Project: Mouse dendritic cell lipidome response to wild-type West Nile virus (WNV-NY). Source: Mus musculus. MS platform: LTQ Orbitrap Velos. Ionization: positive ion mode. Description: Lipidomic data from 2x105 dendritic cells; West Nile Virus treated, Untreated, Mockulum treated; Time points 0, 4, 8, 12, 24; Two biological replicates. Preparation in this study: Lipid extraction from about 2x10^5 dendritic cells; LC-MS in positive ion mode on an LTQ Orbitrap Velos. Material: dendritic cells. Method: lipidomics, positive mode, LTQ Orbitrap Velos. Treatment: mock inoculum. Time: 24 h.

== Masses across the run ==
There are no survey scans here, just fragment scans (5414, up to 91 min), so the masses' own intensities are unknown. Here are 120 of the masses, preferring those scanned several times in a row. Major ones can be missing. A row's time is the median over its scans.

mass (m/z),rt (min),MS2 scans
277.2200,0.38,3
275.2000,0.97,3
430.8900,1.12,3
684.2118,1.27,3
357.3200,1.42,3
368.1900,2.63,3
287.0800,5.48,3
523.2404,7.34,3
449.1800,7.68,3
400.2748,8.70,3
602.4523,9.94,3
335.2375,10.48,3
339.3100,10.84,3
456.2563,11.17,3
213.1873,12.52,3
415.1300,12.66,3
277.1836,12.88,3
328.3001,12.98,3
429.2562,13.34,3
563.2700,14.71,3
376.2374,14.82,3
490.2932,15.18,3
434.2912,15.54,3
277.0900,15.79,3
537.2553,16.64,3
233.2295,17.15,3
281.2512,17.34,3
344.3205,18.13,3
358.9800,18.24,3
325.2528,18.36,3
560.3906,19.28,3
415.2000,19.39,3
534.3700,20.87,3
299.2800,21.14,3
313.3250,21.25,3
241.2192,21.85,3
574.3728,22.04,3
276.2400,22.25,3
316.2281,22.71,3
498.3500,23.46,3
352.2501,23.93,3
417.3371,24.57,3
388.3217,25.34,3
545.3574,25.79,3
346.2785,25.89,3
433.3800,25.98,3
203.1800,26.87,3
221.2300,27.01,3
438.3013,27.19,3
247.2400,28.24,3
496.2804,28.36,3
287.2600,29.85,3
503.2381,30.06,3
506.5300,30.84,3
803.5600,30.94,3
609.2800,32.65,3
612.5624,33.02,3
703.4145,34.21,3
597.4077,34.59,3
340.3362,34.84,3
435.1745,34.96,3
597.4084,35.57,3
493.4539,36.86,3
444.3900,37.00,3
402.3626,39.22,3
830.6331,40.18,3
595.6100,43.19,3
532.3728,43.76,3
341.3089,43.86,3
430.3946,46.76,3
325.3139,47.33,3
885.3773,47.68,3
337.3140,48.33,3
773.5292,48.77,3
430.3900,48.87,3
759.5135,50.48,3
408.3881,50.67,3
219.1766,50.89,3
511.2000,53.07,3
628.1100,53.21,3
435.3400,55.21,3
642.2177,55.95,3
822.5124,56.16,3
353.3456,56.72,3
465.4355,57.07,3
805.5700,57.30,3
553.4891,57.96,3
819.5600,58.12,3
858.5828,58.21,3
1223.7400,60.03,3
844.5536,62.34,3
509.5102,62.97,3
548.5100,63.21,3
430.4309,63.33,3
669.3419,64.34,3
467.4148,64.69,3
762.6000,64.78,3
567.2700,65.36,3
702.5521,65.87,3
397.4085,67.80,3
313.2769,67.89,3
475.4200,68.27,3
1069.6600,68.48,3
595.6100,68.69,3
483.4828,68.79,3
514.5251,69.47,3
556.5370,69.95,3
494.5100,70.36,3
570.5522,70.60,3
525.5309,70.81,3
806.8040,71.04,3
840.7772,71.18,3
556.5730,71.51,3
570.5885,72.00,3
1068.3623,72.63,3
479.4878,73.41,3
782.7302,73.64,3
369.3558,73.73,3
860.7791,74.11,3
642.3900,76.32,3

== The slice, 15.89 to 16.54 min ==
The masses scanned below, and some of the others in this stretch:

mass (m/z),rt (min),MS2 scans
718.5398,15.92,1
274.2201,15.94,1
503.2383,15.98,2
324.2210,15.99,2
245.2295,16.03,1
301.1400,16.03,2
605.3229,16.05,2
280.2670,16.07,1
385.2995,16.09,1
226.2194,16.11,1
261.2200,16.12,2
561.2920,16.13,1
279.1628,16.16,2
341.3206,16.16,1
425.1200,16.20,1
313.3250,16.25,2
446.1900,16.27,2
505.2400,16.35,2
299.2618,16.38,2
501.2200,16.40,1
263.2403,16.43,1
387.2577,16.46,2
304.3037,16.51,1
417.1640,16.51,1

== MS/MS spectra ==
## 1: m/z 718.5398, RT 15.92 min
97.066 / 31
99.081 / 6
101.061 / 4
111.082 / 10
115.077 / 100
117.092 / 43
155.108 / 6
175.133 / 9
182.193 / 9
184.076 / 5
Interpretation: Small ions: 117.092 C6H13O2+, 115.077 C6H11O2+, 97.066 C6H9O+. Formula: undetermined. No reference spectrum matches.

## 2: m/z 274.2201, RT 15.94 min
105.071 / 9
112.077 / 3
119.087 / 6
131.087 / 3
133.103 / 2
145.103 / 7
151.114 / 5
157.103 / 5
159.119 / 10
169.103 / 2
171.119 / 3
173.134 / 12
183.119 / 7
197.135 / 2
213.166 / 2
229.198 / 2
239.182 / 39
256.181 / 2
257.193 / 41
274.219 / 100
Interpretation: Ion formula C18H28NO+; adduct and structure open.
Fragment ions: 274.219: precursor; 257.193: C18H25O+ (loss of NH3); 239.182: C18H23+ (loss of H2O + NH3); 229.198: C17H25+ (loss of CH3NO); 213.166: C16H21+ (loss of C2H7NO); 197.135: C15H17+; 173.134: C13H17+; 171.119: C13H15+; 159.119: C12H15+; 157.103: C12H13+; 151.114: C10H15O+; 145.103: C11H13+; 133.103: C10H13+; 131.087: C10H11+; 119.087: C9H11+; 112.077: C6H10NO+; 105.071: C8H9+

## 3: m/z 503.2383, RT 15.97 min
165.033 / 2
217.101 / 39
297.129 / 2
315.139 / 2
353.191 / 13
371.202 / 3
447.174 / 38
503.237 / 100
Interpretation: Tentative formulas, best first: C24H41O7P2+, score 0.24. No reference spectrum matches.

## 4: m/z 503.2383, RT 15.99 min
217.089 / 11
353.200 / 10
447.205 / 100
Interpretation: Tentative formulas, best first: C28H36N2NaO3S+, score 0.09. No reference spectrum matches.

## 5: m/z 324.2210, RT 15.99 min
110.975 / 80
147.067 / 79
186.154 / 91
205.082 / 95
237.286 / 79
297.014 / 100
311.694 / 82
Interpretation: Tentative composition C18H30NO4+. A better scan would help confirm this.

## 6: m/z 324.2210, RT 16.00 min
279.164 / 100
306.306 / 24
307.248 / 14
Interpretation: Tentative composition C18H30NO4+. A better scan would help confirm this. Some main peaks are unassigned, so the spectrum may be mixed.

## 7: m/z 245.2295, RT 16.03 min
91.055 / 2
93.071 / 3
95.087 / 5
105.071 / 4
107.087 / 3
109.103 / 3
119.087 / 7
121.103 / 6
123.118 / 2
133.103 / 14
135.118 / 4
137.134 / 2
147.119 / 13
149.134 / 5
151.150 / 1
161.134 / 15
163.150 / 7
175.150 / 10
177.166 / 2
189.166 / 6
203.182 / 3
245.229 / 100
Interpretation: Ion formula C18H29+; adduct and structure open. Possibly formed in the source.
Fragment ions: 245.229: precursor; 203.182: C15H23+ (loss of C3H6); 189.166: C14H21+ (loss of C4H8); 177.166: C13H21+ (loss of C5H8); 175.150: C13H19+ (loss of C5H10); 163.150: C12H19+ (loss of C6H10); 161.134: C12H17+ (loss of C6H12); 151.150: C11H19+ (loss of C7H10); 149.134: C11H17+ (loss of C7H12); 147.119: C11H15+ (loss of C7H14); 137.134: C10H17+; 135.118: C10H15+; 133.103: C10H13+; 123.118: C9H15+; 121.103: C9H13+; 119.087: C9H11+; 109.103: C8H13+; 107.087: C8H11+; 105.071: C8H9+; 95.087: C7H11+; 93.071: C7H9+; 91.055: C7H7+

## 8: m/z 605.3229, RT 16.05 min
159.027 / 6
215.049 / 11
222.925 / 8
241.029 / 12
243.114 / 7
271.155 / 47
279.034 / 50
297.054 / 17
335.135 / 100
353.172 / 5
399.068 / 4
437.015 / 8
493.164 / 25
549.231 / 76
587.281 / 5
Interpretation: Ion formula C33H51O6P2+; adduct and structure open. A better scan would help confirm this.

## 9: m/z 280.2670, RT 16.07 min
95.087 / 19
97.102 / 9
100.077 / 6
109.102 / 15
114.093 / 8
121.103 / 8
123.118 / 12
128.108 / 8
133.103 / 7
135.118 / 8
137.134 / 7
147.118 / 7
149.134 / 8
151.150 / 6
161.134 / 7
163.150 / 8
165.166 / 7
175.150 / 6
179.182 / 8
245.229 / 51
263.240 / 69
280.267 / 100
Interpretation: Tentatively the lipid FA 18:2 amide (C18H33NO, [M+H]+).
Fragment ions: 280.267: precursor; 263.240: C18H31O+ (loss of NH3); 245.229: C18H29+ (loss of H2O + NH3); 179.182: C13H23+; 165.166: C12H21+; 163.150: C12H19+; 151.150: C11H19+; 149.134: C11H17+; 147.118: C11H15+; 137.134: C10H17+; 135.118: C10H15+; 133.103: C10H13+; 128.108: C7H14NO+; 123.118: C9H15+; 121.103: C9H13+; 114.093: C6H12NO+; 109.102: C8H13+; 100.077: C5H10NO+; 97.102: C7H13+; 95.087: C7H11+

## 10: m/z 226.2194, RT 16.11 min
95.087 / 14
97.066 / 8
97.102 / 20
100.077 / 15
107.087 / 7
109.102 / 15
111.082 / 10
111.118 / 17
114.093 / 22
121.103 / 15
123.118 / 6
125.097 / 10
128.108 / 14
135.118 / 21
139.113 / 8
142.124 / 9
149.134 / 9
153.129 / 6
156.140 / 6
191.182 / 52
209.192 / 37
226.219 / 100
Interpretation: Ion formula C14H28NO+; adduct and structure open.
Fragment ions: 226.219: precursor; 209.192: C14H25O+ (loss of NH3); 191.182: C14H23+ (loss of H2O + NH3); 156.140: C9H18NO+ (loss of C5H10); 153.129: C10H17O+ (loss of C4H11N); 149.134: C11H17+; 142.124: C8H16NO+ (loss of C6H12); 139.113: C9H15O+ (loss of C5H13N); 128.108: C7H14NO+ (loss of C7H14); 125.097: C8H13O+; 123.118: C9H15+; 121.103: C9H13+; 114.093: C6H12NO+; 111.118: C8H15+; 111.082: C7H11O+; 109.102: C8H13+; 107.087: C8H11+; 100.077: C5H10NO+; 97.102: C7H13+; 97.066: C6H9O+; 95.087: C7H11+

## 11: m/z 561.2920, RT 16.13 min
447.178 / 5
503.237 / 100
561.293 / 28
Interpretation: Tentative formulas, best first: C22H45N2O14+, score 0.11. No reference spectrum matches.

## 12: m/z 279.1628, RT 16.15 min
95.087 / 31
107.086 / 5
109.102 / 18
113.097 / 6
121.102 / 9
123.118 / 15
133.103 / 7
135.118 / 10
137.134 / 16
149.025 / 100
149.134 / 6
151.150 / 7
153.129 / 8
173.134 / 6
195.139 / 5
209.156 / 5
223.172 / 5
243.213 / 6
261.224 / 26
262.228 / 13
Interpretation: Tentative composition C16H23O4+. A better scan would help confirm this.
Candidates for C16H22O4 [M+H]+, with the chance of each: Dibutyl phthalate, CCCCOC(=O)c1ccccc1C(=O)OCCCC 0.21; Diisobutyl phthalate, CC(C)COC(=O)c1ccccc1C(=O)OCC(C)C 0.06; MEHP, CCCCC(CC)COC(=O)c1ccccc1C(=O)O 0.03; other 0.70
Fragment ions: 223.172: C14H23O2+ (loss of C2O2); 209.156: C13H21O2+ (loss of C3H2O2); 173.134: C13H17+; 153.129: C10H17O+; 151.150: C11H19+; 149.134: C11H17+; 149.025: C8H5O3+; 137.134: C10H17+; 135.118: C10H15+; 133.103: C10H13+; 123.118: C9H15+; 121.102: C9H13+; 113.097: C7H13O+; 109.102: C8H13+; 107.086: C8H11+; 95.087: C7H11+

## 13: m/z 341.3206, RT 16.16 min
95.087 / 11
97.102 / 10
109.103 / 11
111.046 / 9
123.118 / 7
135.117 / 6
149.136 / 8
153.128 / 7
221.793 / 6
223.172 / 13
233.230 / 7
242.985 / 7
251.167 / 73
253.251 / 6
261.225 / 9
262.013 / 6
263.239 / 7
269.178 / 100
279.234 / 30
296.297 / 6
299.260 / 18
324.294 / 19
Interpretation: Small ions: 123.118 C9H15+, 111.046 C6H7O2+, 109.103 C8H13+, 97.102 C7H13+, 95.087 C7H11+. Formula: undetermined. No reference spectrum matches.

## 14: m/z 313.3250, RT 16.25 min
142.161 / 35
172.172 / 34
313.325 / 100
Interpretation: Likely formula C19H40N2O ([M+H]+, ion C19H41N2O+).
Candidates for C19H40N2O [M+H]+, with the chance of each: CCCCCCCCNCCC(=O)NCCCCCCCC (in silico) 0.10; other 0.90
Fragment ions: 313.325: precursor; 172.172: C10H22NO+; 142.161: C9H20N+

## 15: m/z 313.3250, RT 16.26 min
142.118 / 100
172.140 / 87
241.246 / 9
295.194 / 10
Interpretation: Ion formula C19H41N2O+; adduct and structure open. A better scan would help confirm this. Some main peaks are unassigned, so the spectrum may be mixed.

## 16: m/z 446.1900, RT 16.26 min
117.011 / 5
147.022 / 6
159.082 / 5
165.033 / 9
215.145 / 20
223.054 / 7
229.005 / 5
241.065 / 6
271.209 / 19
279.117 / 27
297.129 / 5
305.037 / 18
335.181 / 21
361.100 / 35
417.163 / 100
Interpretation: Tentative formulas, best first: C20H34NO6P2+, score 0.15. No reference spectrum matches.

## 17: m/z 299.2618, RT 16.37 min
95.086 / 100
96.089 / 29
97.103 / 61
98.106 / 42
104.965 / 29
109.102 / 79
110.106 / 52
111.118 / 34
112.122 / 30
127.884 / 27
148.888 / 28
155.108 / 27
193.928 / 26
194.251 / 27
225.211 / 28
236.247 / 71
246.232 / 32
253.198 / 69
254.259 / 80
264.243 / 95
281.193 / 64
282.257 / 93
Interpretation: Small ions: 97.103 C7H13+, 95.086 C7H11+. Formula: undetermined. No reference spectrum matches.

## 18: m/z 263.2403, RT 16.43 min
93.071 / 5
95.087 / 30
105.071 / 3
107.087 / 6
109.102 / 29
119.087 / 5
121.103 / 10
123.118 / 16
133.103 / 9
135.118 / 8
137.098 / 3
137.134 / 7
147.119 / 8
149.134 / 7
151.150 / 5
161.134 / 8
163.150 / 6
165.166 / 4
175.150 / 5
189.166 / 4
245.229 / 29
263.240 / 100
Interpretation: Ion formula C18H31O+; adduct and structure open.
Fragment ions: 263.240: precursor; 245.229: C18H29+ (loss of H2O); 189.166: C14H21+ (loss of C4H10O); 175.150: C13H19+ (loss of C5H12O); 165.166: C12H21+ (loss of C6H10O); 163.150: C12H19+; 161.134: C12H17+; 151.150: C11H19+; 149.134: C11H17+; 147.119: C11H15+; 137.134: C10H17+; 137.098: C9H13O+; 135.118: C10H15+; 133.103: C10H13+; 123.118: C9H15+; 121.103: C9H13+; 119.087: C9H11+; 109.102: C8H13+; 107.087: C8H11+; 105.071: C8H9+; 95.087: C7H11+; 93.071: C7H9+

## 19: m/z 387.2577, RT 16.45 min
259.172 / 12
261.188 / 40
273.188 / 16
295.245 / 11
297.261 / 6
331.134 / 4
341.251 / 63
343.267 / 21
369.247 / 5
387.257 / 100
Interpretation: Ion formula C24H35O4+; adduct and structure open.
Fragment ions: 387.257: precursor; 369.247: C24H33O3+ (loss of H2O); 343.267: C23H35O2+ (loss of CO2); 341.251: C23H33O2+ (loss of CH2O2); 297.261: C22H33+ (loss of C2H2O4); 295.245: C22H31+ (loss of C2H4O4); 273.188: C18H25O2+; 261.188: C17H25O2+; 259.172: C17H23O2+

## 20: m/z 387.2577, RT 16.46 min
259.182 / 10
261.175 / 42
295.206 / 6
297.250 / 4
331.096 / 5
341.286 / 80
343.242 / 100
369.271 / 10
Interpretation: Ion formula C24H35O4+; adduct and structure open. A better scan would help confirm this. Some main peaks are unassigned, so the spectrum may be mixed.

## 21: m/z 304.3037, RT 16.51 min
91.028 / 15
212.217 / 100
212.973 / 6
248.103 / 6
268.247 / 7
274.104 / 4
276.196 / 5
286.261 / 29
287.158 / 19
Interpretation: Tentative composition C21H38N+. A better scan would help confirm this.

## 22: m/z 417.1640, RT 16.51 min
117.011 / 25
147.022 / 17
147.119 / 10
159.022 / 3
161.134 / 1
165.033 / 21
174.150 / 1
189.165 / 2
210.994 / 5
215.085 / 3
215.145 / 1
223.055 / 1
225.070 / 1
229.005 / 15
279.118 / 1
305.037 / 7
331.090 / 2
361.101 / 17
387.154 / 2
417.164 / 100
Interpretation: Tentatively CC(C)(C)c1ccc(OP2OCC3(COP(O)OC3)CO2)c(C(C)(C)C)c1 or a related isomer (C19H30O6P2, [M+H]+).
Candidates for C19H30O6P2 [M+H]+, with the chance of each: CC(C)(C)c1ccc(OP2OCC3(COP(O)OC3)CO2)c(C(C)(C)C)c1 0.35; CC(C)(C)c1cccc(C(C)(C)C)c1OP1OCC2(COP(O)OC2)CO1 (in silico) 0.03; other 0.62
Fragment ions: 417.164: precursor; 387.154: C18H29O5P2+ (loss of CH2O); 361.101: C15H23O6P2+ (loss of C4H8); 331.090: C14H21O5P2+ (loss of C5H10O); 305.037: C11H15O6P2+; 279.118: C15H20O3P+; 229.005: C5H11O6P2+; 225.070: C11H14O3P+; 223.055: C11H12O3P+; 215.145: C15H19O+; 215.085: C10H16O3P+; 210.994: C5H9O5P2+; 189.165: C14H21+; 161.134: C12H17+; 159.022: C6H8O3P+; 147.119: C11H15+; 147.022: C5H8O3P+

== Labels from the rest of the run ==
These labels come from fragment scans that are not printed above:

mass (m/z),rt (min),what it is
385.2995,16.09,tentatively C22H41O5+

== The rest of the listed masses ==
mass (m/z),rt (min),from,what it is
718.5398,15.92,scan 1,unknown
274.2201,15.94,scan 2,C18H28NO+
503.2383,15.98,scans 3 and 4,unknown
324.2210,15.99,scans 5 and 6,tentatively C18H30NO4+
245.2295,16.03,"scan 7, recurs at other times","C18H29+ (perhaps background, or a peak's tail)"
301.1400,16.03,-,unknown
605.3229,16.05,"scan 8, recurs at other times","probably C33H51O6P2+ (perhaps background, or a peak's tail)"
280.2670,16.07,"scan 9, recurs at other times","tentatively FA 18:2 amide, C18H33NO [M+H]+ (perhaps background, or a peak's tail)"
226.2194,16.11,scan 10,C14H28NO+
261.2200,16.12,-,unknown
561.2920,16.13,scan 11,unknown
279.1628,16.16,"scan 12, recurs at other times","tentatively C16H23O4+ (perhaps background, or a peak's tail)"
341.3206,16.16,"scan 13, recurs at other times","unknown (perhaps background, or a peak's tail)"
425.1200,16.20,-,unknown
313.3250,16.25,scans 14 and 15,probably C19H40N2O [M+H]+
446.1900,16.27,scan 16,unknown
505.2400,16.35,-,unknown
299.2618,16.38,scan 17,unknown
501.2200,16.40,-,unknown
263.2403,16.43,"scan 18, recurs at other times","C18H31O+ (perhaps background, or a peak's tail)"
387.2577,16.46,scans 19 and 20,C24H35O4+
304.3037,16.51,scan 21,tentatively C21H38N+
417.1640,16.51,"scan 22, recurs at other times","tentatively CC(C)(C)c1ccc(OP2OCC3(COP(O)OC3)CO2)c(C(C)(C)C)c1 or an isomer, C19H30O6P2 [M+H]+, usually a lab contaminant (perhaps background, or a peak's tail)"